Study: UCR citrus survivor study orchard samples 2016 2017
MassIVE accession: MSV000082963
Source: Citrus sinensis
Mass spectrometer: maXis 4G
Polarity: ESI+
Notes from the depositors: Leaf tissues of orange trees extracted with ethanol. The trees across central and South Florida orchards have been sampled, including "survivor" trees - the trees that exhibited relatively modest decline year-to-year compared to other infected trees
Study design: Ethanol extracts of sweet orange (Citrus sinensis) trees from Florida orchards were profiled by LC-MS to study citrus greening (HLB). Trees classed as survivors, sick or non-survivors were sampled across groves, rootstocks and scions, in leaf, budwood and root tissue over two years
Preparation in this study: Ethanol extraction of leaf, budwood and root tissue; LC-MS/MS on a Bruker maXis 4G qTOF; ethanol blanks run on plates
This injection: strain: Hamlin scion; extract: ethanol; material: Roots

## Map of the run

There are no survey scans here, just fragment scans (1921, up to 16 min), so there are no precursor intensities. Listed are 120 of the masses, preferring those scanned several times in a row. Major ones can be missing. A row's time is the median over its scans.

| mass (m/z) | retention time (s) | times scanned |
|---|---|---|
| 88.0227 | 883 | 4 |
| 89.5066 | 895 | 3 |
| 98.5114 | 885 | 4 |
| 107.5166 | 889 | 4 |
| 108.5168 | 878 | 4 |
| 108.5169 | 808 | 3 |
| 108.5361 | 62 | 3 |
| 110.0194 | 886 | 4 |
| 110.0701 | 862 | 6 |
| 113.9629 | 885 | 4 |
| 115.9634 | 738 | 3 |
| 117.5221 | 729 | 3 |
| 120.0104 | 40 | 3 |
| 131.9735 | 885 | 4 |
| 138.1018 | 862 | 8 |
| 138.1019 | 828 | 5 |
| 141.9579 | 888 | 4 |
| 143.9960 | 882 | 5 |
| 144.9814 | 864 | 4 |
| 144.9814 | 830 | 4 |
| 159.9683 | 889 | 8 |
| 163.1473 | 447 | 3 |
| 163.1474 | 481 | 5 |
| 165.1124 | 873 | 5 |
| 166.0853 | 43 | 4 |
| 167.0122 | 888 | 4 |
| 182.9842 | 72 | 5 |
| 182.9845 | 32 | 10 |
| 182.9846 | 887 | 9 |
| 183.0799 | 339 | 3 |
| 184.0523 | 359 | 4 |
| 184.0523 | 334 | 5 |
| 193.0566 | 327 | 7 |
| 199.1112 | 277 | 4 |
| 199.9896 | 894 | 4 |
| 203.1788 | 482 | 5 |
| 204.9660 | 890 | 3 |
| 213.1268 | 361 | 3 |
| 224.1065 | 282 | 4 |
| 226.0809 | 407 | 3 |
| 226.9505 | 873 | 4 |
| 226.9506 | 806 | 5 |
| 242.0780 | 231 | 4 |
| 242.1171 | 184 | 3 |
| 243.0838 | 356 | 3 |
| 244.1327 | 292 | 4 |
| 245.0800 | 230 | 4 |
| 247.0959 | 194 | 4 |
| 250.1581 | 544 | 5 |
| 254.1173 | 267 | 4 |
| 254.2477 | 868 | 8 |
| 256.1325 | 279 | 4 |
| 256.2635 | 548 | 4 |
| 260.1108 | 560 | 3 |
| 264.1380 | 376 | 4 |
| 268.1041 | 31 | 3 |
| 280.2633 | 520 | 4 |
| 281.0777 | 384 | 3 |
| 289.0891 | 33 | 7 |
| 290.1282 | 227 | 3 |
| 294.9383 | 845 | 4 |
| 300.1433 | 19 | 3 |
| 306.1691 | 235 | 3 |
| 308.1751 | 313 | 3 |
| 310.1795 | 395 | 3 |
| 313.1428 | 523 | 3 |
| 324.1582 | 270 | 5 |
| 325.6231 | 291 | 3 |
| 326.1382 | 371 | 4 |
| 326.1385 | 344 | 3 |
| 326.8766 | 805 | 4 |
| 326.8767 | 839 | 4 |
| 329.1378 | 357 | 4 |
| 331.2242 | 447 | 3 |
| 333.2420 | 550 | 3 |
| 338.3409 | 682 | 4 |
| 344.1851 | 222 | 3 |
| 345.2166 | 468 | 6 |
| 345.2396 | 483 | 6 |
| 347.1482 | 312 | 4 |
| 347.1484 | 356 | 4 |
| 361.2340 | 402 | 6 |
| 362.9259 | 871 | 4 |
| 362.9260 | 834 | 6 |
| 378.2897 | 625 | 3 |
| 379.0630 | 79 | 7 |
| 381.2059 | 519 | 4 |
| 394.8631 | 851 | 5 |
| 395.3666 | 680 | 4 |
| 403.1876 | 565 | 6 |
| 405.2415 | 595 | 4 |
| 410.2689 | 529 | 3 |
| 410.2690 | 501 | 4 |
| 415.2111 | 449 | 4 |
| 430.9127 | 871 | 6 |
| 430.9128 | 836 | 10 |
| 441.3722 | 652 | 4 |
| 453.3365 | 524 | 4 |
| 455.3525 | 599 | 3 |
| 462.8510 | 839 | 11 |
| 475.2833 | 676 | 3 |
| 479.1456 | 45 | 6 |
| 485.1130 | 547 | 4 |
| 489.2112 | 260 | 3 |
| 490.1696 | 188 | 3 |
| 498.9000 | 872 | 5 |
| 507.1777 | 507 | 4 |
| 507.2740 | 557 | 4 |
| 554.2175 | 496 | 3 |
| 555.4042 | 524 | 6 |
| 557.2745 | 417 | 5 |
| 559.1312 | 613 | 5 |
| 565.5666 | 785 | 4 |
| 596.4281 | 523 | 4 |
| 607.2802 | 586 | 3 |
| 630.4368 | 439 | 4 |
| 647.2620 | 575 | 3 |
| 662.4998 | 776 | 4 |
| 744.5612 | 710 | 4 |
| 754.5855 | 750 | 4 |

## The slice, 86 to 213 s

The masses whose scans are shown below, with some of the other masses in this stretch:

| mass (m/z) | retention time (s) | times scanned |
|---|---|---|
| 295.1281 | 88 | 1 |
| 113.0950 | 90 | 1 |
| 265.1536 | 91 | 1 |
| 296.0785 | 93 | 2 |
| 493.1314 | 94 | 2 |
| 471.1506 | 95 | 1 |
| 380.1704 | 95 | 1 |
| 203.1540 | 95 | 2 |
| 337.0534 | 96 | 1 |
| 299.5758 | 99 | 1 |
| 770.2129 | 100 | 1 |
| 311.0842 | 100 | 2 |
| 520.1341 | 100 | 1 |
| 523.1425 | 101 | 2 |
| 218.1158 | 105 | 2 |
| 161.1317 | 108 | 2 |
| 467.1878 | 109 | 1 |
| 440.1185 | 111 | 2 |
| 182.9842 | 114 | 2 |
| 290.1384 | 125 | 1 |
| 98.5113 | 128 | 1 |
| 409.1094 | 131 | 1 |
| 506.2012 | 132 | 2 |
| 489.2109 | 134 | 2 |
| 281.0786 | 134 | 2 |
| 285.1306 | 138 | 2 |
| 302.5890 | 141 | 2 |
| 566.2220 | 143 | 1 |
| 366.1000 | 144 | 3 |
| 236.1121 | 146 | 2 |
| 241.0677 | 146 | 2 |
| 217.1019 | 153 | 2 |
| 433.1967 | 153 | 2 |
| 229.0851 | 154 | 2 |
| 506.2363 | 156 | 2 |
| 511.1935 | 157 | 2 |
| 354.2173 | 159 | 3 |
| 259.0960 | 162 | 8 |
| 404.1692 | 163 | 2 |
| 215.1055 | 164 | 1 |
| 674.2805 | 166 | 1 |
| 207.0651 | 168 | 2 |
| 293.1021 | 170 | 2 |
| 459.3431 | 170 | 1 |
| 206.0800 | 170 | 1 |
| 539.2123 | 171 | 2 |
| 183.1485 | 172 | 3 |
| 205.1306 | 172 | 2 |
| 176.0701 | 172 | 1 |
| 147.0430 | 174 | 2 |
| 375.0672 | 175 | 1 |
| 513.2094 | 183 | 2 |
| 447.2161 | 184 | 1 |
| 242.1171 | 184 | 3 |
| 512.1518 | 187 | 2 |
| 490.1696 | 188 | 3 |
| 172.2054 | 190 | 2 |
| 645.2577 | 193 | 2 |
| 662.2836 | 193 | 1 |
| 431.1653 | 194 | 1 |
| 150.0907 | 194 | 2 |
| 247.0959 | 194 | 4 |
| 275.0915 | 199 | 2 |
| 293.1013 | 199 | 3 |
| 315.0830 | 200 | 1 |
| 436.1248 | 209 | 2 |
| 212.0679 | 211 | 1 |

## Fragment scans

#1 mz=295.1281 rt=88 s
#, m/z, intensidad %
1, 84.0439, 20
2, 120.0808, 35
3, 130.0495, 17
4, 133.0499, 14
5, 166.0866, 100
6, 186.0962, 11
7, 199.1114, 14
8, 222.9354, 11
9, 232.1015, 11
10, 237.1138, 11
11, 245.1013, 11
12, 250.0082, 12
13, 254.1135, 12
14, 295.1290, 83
Tentatively Glutamylphenylalanine, NC(CCC(=O)NC(Cc1ccccc1)C(=O)O)C(=O)O (C14H18N2O5, [M+H]+).
Candidates for C14H18N2O5 [M+H]+, with the chance of each:
0.62 Glutamylphenylalanine, NC(CCC(=O)NC(Cc1ccccc1)C(=O)O)C(=O)O
0.38 something else
Peak assignments:
m/z 84.0439 C4H6NO+
m/z 120.0808 C8H10N+
m/z 130.0495 C5H8NO3+
m/z 133.0499 C5H9O4+
m/z 166.0866 C9H12NO2+
m/z 237.1138 C13H17O4+
m/z 295.1290 precursor

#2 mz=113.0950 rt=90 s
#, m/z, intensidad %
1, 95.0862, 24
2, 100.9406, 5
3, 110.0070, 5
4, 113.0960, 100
Likely formula C7H12O ([M+H]+, ion C7H13O+). A better scan would help confirm this.
Candidates for C7H12O [M+H]+, with the chance of each:
0.31 2-methylcyclohexanone, CC1CCCCC1=O
0.03 5-Methyl-5-hexen-2-one, C=C(C)CCC(C)=O
0.66 something else
Peak assignments:
m/z 95.0862 C7H11+
m/z 113.0960 precursor

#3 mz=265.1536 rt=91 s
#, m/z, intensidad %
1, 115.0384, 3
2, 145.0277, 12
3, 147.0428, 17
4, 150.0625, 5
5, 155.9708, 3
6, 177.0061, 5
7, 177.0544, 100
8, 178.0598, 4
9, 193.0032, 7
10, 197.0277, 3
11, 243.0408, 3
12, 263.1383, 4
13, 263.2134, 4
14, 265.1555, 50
[M+H]+ of C14H20N2O3; a weak lead is Feruloylputrescine, COc1cc(C=CC(=O)NCCCCN)ccc1O or something close to it. Class: Cinnamic acids and derivatives.
Candidates for C14H20N2O3 [M+H]+, with the chance of each:
0.43 Feruloylputrescine, COc1cc(C=CC(=O)NCCCCN)ccc1O
0.16 COc1ccc(C=CC(=O)NCCCCN)cc1O
0.41 something else
Peak assignments:
m/z 145.0277 C9H5O2+
m/z 147.0428 C9H7O2+
m/z 177.0544 C10H9O3+
m/z 265.1555 precursor

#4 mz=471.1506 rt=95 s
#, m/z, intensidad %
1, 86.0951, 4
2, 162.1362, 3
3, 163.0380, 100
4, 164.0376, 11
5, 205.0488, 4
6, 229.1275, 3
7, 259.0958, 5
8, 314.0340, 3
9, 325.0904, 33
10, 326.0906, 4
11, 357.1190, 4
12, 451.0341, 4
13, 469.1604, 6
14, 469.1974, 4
Likely formula C21H26O12 ([M+H]+, ion C21H27O12+).
Candidates for C21H26O12 [M+H]+, with the chance of each:
0.29 CC1OC(OCC2OC(Oc3ccc4ccc(=O)oc4c3)C(O)C(O)C2O)C(O)C(O)C1O
0.11 CC1OC(OC2C(Oc3ccc4ccc(=O)oc4c3)OC(CO)C(O)C2O)C(O)C(O)C1O
0.60 something else
Peak assignments:
m/z 163.0380 C9H7O3+
m/z 259.0958 C15H15O4+
m/z 325.0904 C15H17O8+

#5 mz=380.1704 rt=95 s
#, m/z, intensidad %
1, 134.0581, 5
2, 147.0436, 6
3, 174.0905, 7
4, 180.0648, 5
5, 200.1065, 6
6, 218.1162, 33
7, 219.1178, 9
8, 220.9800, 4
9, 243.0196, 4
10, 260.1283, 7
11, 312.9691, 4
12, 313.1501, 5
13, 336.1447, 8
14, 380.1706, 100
Best ion formula, uncertain: C19H26NO7+.
Candidates for C19H25NO7 [M+H]+, with the chance of each:
0.16 Bruceolline M, CC(C)(O)C(=O)Cc1cn(C2OC(CO)C(O)C(O)C2O)c2ccccc12
0.06 CNC(COC(C)=O)C(=O)CC(Cc1ccc(OC(C)=O)cc1)C(=O)OC
0.78 something else
Peak assignments:
m/z 147.0436 C9H7O2+
m/z 174.0905 C11H12NO+
m/z 180.0648 C9H10NO3+
m/z 200.1065 C13H14NO+
m/z 218.1162 C13H16NO2+
m/z 260.1283 C15H18NO3+
m/z 336.1447 C17H22NO6+
m/z 380.1706 precursor

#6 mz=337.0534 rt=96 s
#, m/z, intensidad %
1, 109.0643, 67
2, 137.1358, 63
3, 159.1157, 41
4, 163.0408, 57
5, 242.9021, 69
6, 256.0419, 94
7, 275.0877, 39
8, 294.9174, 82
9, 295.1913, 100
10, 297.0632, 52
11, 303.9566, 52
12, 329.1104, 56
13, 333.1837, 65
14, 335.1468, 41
Composition C13H14NaO9+; not identified further. Another ion of the same compound would help confirm this.

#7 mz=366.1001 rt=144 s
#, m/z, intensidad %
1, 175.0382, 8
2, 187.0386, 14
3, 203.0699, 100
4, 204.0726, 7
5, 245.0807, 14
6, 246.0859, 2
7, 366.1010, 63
Composition C17H20NO6S+; not identified further. Class: Coumarins and derivatives.
Peak assignments:
m/z 175.0382 C10H7O3+
m/z 187.0386 C11H7O3+
m/z 203.0699 C12H11O3+
m/z 245.0807 C14H13O4+
m/z 366.1010 precursor

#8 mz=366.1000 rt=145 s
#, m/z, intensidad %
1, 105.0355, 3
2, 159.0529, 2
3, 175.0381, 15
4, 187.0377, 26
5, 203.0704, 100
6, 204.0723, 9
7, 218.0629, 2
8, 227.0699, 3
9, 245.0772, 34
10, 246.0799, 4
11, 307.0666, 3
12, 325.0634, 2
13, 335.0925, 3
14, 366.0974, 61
Composition C17H20NO6S+; not identified further. Class: Coumarins and derivatives.
Peak assignments:
m/z 175.0381 C10H7O3+
m/z 187.0377 C11H7O3+
m/z 203.0704 C12H11O3+
m/z 366.0974 precursor

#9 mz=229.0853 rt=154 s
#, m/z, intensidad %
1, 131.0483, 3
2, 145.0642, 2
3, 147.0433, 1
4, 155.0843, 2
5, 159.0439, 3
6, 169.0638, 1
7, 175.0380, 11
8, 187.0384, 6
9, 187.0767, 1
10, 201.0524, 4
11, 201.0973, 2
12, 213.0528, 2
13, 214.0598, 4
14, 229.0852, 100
Likely formula C14H12O3 ([M+H]+, ion C14H13O3+).
Candidates for C14H12O3 [M+H]+, with the chance of each:
0.19 Seselin, CC1(C)C=Cc2c(ccc3ccc(=O)oc23)O1
0.11 Xanthyletin, CC1(C)C=Cc2cc3ccc(=O)oc3cc2O1
0.70 something else
Peak assignments:
m/z 131.0483 C9H7O+
m/z 145.0642 C10H9O+
m/z 147.0433 C9H7O2+
m/z 155.0843 C12H11+
m/z 159.0439 C10H7O2+
m/z 169.0638 C12H9O+
m/z 175.0380 C10H7O3+
m/z 187.0384 C11H7O3+
m/z 187.0767 C12H11O2+
m/z 213.0528 C13H9O3+
m/z 229.0852 precursor

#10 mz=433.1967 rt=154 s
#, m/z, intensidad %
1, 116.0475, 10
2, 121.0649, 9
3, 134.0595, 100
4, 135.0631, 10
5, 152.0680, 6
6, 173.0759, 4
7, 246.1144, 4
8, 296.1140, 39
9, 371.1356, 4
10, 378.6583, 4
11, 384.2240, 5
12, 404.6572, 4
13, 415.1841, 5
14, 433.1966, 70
Likely formula C22H28N2O7 ([M+H]+, ion C22H29N2O7+). Class: Benzene and substituted derivatives.
Candidates for C22H28N2O7 [M+H]+, with the chance of each:
0.19 CNc1ccccc1C(=O)OCC1OC(Oc2ccc(CCN)cc2)C(O)C(O)C1O (in silico)
0.81 something else
Peak assignments:
m/z 121.0649 C8H9O+
m/z 134.0595 C8H8NO+
m/z 296.1140 C14H18NO6+
m/z 415.1841 C22H27N2O6+
m/z 433.1966 precursor

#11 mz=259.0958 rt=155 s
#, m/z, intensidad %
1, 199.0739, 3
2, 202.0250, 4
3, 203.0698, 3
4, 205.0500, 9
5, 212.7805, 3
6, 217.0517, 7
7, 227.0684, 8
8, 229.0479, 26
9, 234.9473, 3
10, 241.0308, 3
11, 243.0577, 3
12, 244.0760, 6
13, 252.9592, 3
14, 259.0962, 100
Composition C15H15O4+; not identified further.
Peak assignments:
m/z 199.0739 C13H11O2+
m/z 203.0698 C12H11O3+
m/z 205.0500 C11H9O4+
m/z 227.0684 C14H11O3+
m/z 229.0479 C13H9O4+
m/z 259.0962 precursor

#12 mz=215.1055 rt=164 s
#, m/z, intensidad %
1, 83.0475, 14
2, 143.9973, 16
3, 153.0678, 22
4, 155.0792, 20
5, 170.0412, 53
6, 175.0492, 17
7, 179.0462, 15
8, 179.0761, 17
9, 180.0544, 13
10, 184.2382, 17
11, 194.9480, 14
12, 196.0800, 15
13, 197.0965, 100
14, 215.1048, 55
Composition C14H15O2+; not identified further. A better scan would help confirm this. Some main peaks are unassigned, so the spectrum may be mixed.

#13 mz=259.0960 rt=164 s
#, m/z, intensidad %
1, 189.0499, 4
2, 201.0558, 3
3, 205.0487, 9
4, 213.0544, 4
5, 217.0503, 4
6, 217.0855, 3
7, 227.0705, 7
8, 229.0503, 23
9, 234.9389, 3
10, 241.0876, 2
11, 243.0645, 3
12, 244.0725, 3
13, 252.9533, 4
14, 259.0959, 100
Composition C15H15O4+; not identified further.
Peak assignments:
m/z 201.0558 C12H9O3+
m/z 205.0487 C11H9O4+
m/z 213.0544 C13H9O3+
m/z 217.0503 C12H9O4+
m/z 217.0855 C13H13O3+
m/z 227.0705 C14H11O3+
m/z 229.0503 C13H9O4+
m/z 241.0876 C15H13O3+
m/z 243.0645 C14H11O4+
m/z 259.0959 precursor

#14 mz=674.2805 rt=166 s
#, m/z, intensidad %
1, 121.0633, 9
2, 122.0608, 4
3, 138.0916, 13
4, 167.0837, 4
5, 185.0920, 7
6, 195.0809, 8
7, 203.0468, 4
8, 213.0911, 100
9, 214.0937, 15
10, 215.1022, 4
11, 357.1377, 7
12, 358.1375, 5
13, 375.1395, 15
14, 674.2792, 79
Best ion formula, uncertain: C34H44NO13+.
Peak assignments:
m/z 121.0633 C8H9O+
m/z 122.0608 C7H8NO+
m/z 138.0916 C8H12NO+
m/z 195.0809 C14H11O+
m/z 213.0911 C14H13O2+
m/z 357.1377 C13H25O11+
m/z 674.2792 precursor

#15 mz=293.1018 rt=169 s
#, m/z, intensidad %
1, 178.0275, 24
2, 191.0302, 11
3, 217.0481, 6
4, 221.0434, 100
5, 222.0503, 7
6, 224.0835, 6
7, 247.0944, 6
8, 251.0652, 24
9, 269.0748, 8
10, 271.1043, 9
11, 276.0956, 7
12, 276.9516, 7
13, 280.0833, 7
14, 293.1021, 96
Likely formula C15H16O6 ([M+H]+, ion C15H17O6+).
Peak assignments:
m/z 217.0481 C12H9O4+
m/z 221.0434 C11H9O5+
m/z 247.0944 C14H15O4+
m/z 293.1021 precursor

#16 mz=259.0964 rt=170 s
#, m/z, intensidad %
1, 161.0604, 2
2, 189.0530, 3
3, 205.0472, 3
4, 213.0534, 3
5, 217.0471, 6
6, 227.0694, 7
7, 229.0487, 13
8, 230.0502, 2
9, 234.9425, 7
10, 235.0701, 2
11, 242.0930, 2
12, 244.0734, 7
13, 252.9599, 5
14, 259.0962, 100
Composition C15H15O4+; not identified further. Class: Coumarins and derivatives. Possibly formed in the source.
Peak assignments:
m/z 161.0604 C10H9O2+
m/z 189.0530 C11H9O3+
m/z 213.0534 C13H9O3+
m/z 227.0694 C14H11O3+
m/z 229.0487 C13H9O4+
m/z 259.0962 precursor

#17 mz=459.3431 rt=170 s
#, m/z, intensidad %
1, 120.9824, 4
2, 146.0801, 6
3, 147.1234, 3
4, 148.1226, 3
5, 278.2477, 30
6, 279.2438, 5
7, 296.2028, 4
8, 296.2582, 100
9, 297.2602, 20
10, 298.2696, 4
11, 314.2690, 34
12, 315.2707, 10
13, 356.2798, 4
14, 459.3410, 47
Likely formula C24H46N2O6 ([M+H]+, ion C24H47N2O6+). Class: Organooxygen compounds.
Peak assignments:
m/z 146.0801 C6H12NO3+
m/z 278.2477 C18H32NO+
m/z 279.2438 C17H31N2O+
m/z 296.2582 C18H34NO2+
m/z 314.2690 C18H36NO3+
m/z 356.2798 C20H38NO4+
m/z 459.3410 precursor

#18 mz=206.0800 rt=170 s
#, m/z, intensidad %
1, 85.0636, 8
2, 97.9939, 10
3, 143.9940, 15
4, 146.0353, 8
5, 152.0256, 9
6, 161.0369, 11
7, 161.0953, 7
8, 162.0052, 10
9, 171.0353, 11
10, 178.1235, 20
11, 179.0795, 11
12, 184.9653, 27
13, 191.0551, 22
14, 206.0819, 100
Composition C11H12NO3+; not identified further. A better scan would help confirm this.

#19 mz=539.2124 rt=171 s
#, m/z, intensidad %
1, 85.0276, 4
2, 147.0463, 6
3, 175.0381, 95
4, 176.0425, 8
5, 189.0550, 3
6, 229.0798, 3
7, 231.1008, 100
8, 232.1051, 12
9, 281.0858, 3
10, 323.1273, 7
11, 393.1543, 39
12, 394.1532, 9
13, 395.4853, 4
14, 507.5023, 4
Likely formula C26H34O12 ([M+H]+, ion C26H35O12+). Class: Coumarins and derivatives.
Candidates for C26H34O12 [M+H]+, with the chance of each:
0.18 CC(C)=CCc1c(OC2OC(COC3OC(C)C(O)C(O)C3O)C(O)C(O)C2O)ccc2ccc(=O)oc12 (in silico)
0.82 something else
Peak assignments:
m/z 85.0276 C4H5O2+
m/z 175.0381 C10H7O3+
m/z 231.1008 C14H15O3+
m/z 393.1543 C20H25O8+

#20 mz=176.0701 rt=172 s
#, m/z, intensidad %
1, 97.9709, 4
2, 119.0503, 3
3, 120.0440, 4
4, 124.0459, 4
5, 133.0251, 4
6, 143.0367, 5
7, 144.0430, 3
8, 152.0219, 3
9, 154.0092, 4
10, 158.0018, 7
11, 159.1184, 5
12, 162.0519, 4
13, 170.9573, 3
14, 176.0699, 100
Composition C10H10NO2+; not identified further. A better scan would help confirm this.

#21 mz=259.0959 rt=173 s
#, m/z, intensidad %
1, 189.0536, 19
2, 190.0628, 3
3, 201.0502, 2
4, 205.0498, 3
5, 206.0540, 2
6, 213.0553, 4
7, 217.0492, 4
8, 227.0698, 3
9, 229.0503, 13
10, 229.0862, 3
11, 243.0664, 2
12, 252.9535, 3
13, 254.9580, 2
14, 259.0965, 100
Composition C15H15O4+; not identified further. Possibly formed in the source.
Peak assignments:
m/z 189.0536 C11H9O3+
m/z 205.0498 C11H9O4+
m/z 213.0553 C13H9O3+
m/z 217.0492 C12H9O4+
m/z 227.0698 C14H11O3+
m/z 229.0503 C13H9O4+
m/z 229.0862 C14H13O3+
m/z 243.0664 C14H11O4+
m/z 259.0965 precursor

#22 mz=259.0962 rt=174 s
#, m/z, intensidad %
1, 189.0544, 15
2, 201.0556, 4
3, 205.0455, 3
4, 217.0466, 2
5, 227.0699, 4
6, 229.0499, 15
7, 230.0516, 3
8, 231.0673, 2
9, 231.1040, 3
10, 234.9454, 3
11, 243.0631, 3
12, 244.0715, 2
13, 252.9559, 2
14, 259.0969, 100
Composition C15H15O4+; not identified further. Possibly formed in the source.
Peak assignments:
m/z 189.0544 C11H9O3+
m/z 201.0556 C12H9O3+
m/z 227.0699 C14H11O3+
m/z 229.0499 C13H9O4+
m/z 243.0631 C14H11O4+
m/z 259.0969 precursor

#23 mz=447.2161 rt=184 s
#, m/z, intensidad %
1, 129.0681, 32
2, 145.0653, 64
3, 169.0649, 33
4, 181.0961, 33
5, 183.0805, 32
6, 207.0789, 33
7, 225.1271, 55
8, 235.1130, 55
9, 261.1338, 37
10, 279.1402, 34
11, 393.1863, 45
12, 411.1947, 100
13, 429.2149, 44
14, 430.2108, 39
Best ion formula, uncertain: C28H31O5+. A better scan would help confirm this.

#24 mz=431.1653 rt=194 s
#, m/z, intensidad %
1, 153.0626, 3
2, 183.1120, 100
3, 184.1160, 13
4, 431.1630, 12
Candidate ion formulas, none certain: C22H27N2O5S+ 0.09.

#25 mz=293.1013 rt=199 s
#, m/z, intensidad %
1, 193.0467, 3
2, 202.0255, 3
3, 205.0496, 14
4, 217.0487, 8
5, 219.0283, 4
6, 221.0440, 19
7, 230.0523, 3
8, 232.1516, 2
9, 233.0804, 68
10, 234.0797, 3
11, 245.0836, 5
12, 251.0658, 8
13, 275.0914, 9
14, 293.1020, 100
Likely formula C15H16O6 ([M+H]+, ion C15H17O6+). Class: Coumarins and derivatives.
Candidates for C15H16O6 [M+H]+, with the chance of each:
0.32 Grandmarin, COc1cc2c(c3oc(=O)ccc13)C(O)C(O)C(C)(C)O2
0.68 something else
Peak assignments:
m/z 205.0496 C11H9O4+
m/z 217.0487 C12H9O4+
m/z 219.0283 C11H7O5+
m/z 221.0440 C11H9O5+
m/z 233.0804 C13H13O4+
m/z 275.0914 C15H15O5+
m/z 293.1020 precursor

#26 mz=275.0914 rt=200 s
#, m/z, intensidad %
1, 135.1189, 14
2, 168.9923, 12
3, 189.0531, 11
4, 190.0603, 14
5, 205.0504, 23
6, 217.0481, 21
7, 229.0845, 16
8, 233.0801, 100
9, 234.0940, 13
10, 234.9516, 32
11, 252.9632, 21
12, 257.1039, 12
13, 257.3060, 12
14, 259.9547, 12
Elutes with scan 25, and together they fit one molecule, C15H16O6, as [M+H]+ there and [M+H-H2O]+ here. So this ion is probably C15H15O5+.

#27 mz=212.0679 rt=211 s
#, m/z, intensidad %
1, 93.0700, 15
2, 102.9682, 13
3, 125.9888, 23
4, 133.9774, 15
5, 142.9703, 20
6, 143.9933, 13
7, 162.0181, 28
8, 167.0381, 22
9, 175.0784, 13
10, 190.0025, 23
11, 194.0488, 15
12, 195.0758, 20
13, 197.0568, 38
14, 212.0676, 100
Best ion formula, uncertain: C11H11NNaO2+. Another ion of the same compound would help confirm this. Some main peaks are unassigned, so the spectrum may be mixed.

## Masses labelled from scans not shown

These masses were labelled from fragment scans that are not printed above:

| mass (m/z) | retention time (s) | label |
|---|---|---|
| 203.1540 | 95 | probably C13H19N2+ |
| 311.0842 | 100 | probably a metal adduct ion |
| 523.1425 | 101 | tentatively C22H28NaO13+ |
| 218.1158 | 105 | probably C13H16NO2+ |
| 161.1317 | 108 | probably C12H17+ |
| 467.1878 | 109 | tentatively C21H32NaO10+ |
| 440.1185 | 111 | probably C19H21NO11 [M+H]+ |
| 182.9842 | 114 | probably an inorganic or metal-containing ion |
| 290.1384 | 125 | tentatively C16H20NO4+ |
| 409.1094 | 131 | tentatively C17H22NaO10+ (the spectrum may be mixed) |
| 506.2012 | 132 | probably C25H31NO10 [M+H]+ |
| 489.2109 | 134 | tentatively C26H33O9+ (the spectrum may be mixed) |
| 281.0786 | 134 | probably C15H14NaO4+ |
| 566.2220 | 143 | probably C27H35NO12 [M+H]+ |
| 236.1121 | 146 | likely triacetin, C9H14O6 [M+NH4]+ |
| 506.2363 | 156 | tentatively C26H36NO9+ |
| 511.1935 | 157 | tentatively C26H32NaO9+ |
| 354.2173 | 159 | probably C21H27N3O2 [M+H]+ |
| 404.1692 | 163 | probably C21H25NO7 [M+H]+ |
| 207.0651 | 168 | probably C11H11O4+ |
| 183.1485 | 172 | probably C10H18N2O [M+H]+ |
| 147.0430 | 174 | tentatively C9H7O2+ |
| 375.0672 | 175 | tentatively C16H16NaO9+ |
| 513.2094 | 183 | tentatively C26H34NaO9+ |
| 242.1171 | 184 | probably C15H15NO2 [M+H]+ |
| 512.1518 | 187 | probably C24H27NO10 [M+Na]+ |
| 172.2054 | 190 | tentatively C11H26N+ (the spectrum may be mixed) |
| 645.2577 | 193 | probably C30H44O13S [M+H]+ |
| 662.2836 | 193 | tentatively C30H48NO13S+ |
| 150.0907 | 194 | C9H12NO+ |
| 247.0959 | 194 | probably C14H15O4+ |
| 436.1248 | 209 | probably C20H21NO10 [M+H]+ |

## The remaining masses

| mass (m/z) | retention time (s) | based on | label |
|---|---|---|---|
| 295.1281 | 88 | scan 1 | tentatively Glutamylphenylalanine, C14H18N2O5 [M+H]+ |
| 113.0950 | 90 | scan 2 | probably C7H12O [M+H]+ |
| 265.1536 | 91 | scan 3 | tentatively Feruloylputrescine or an isomer, C14H20N2O3 [M+H]+ |
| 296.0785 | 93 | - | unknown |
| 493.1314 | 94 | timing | probably [M+Na]+ of the molecule that gives 471.1506 (C21H26O12) |
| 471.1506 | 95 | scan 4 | probably C21H26O12 [M+H]+ |
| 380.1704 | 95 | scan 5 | tentatively C19H26NO7+ |
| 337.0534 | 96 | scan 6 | probably C13H14NaO9+ |
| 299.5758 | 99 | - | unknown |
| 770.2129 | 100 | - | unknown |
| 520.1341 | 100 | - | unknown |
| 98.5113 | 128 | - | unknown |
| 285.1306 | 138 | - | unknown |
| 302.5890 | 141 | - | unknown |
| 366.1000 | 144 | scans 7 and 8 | C17H20NO6S+ |
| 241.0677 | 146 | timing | probably [M+Na]+ of the molecule that gives 236.1121 (likely triacetin) |
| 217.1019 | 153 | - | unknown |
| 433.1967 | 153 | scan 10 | probably C22H28N2O7 [M+H]+ |
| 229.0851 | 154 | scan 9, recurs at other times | probably C14H12O3 [M+H]+ (perhaps background, or a peak's tail) |
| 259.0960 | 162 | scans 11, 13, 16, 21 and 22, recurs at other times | C15H15O4+ (perhaps background, or a peak's tail) |
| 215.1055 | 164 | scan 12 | probably C14H15O2+ (the spectrum may be mixed) |
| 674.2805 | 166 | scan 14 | tentatively C34H44NO13+ |
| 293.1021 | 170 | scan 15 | probably C15H16O6 [M+H]+ |
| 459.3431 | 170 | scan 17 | probably C24H46N2O6 [M+H]+ |
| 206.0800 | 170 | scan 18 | probably C11H12NO3+ |
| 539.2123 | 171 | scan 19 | probably C26H34O12 [M+H]+ |
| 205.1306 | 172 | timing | probably [M+Na]+ of the molecule that gives 183.1485 (C10H18N2O) |
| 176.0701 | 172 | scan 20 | probably C10H10NO2+ |
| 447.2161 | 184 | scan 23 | tentatively C28H31O5+ |
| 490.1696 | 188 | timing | probably [M+H]+ of the molecule that gives 512.1518 (C24H27NO10) |
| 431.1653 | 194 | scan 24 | unknown |
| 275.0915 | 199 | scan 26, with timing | probably [M+H-H2O]+ of the molecule that gives 293.1013 (C15H16O6) |
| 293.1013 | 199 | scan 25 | probably C15H16O6 [M+H]+ |
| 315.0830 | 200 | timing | probably [M+Na]+ of the molecule that gives 293.1013 (C15H16O6) |
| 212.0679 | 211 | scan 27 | tentatively C11H11NNaO2+ (the spectrum may be mixed) |

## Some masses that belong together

- At 95 s, 2 masses probably come from one molecule, C21H26O12: 471.1506 [M+H]+ and 493.1314 [M+Na]+.
- At 146 s, 2 masses probably come from one molecule, likely triacetin (C9H14O6): 236.1121 [M+NH4]+ and 241.0677 [M+Na]+.
- At 172 s, 2 masses probably come from one molecule, C10H18N2O: 183.1485 [M+H]+ and 205.1306 [M+Na]+.
- At 187 s, 2 masses probably come from one molecule, C24H27NO10: 512.1518 [M+Na]+ and 490.1696 [M+H]+.
- At 199 s, 3 masses probably come from one molecule, C15H16O6: 293.1013 [M+H]+, 315.0830 [M+Na]+ and 275.0915 [M+H-H2O]+.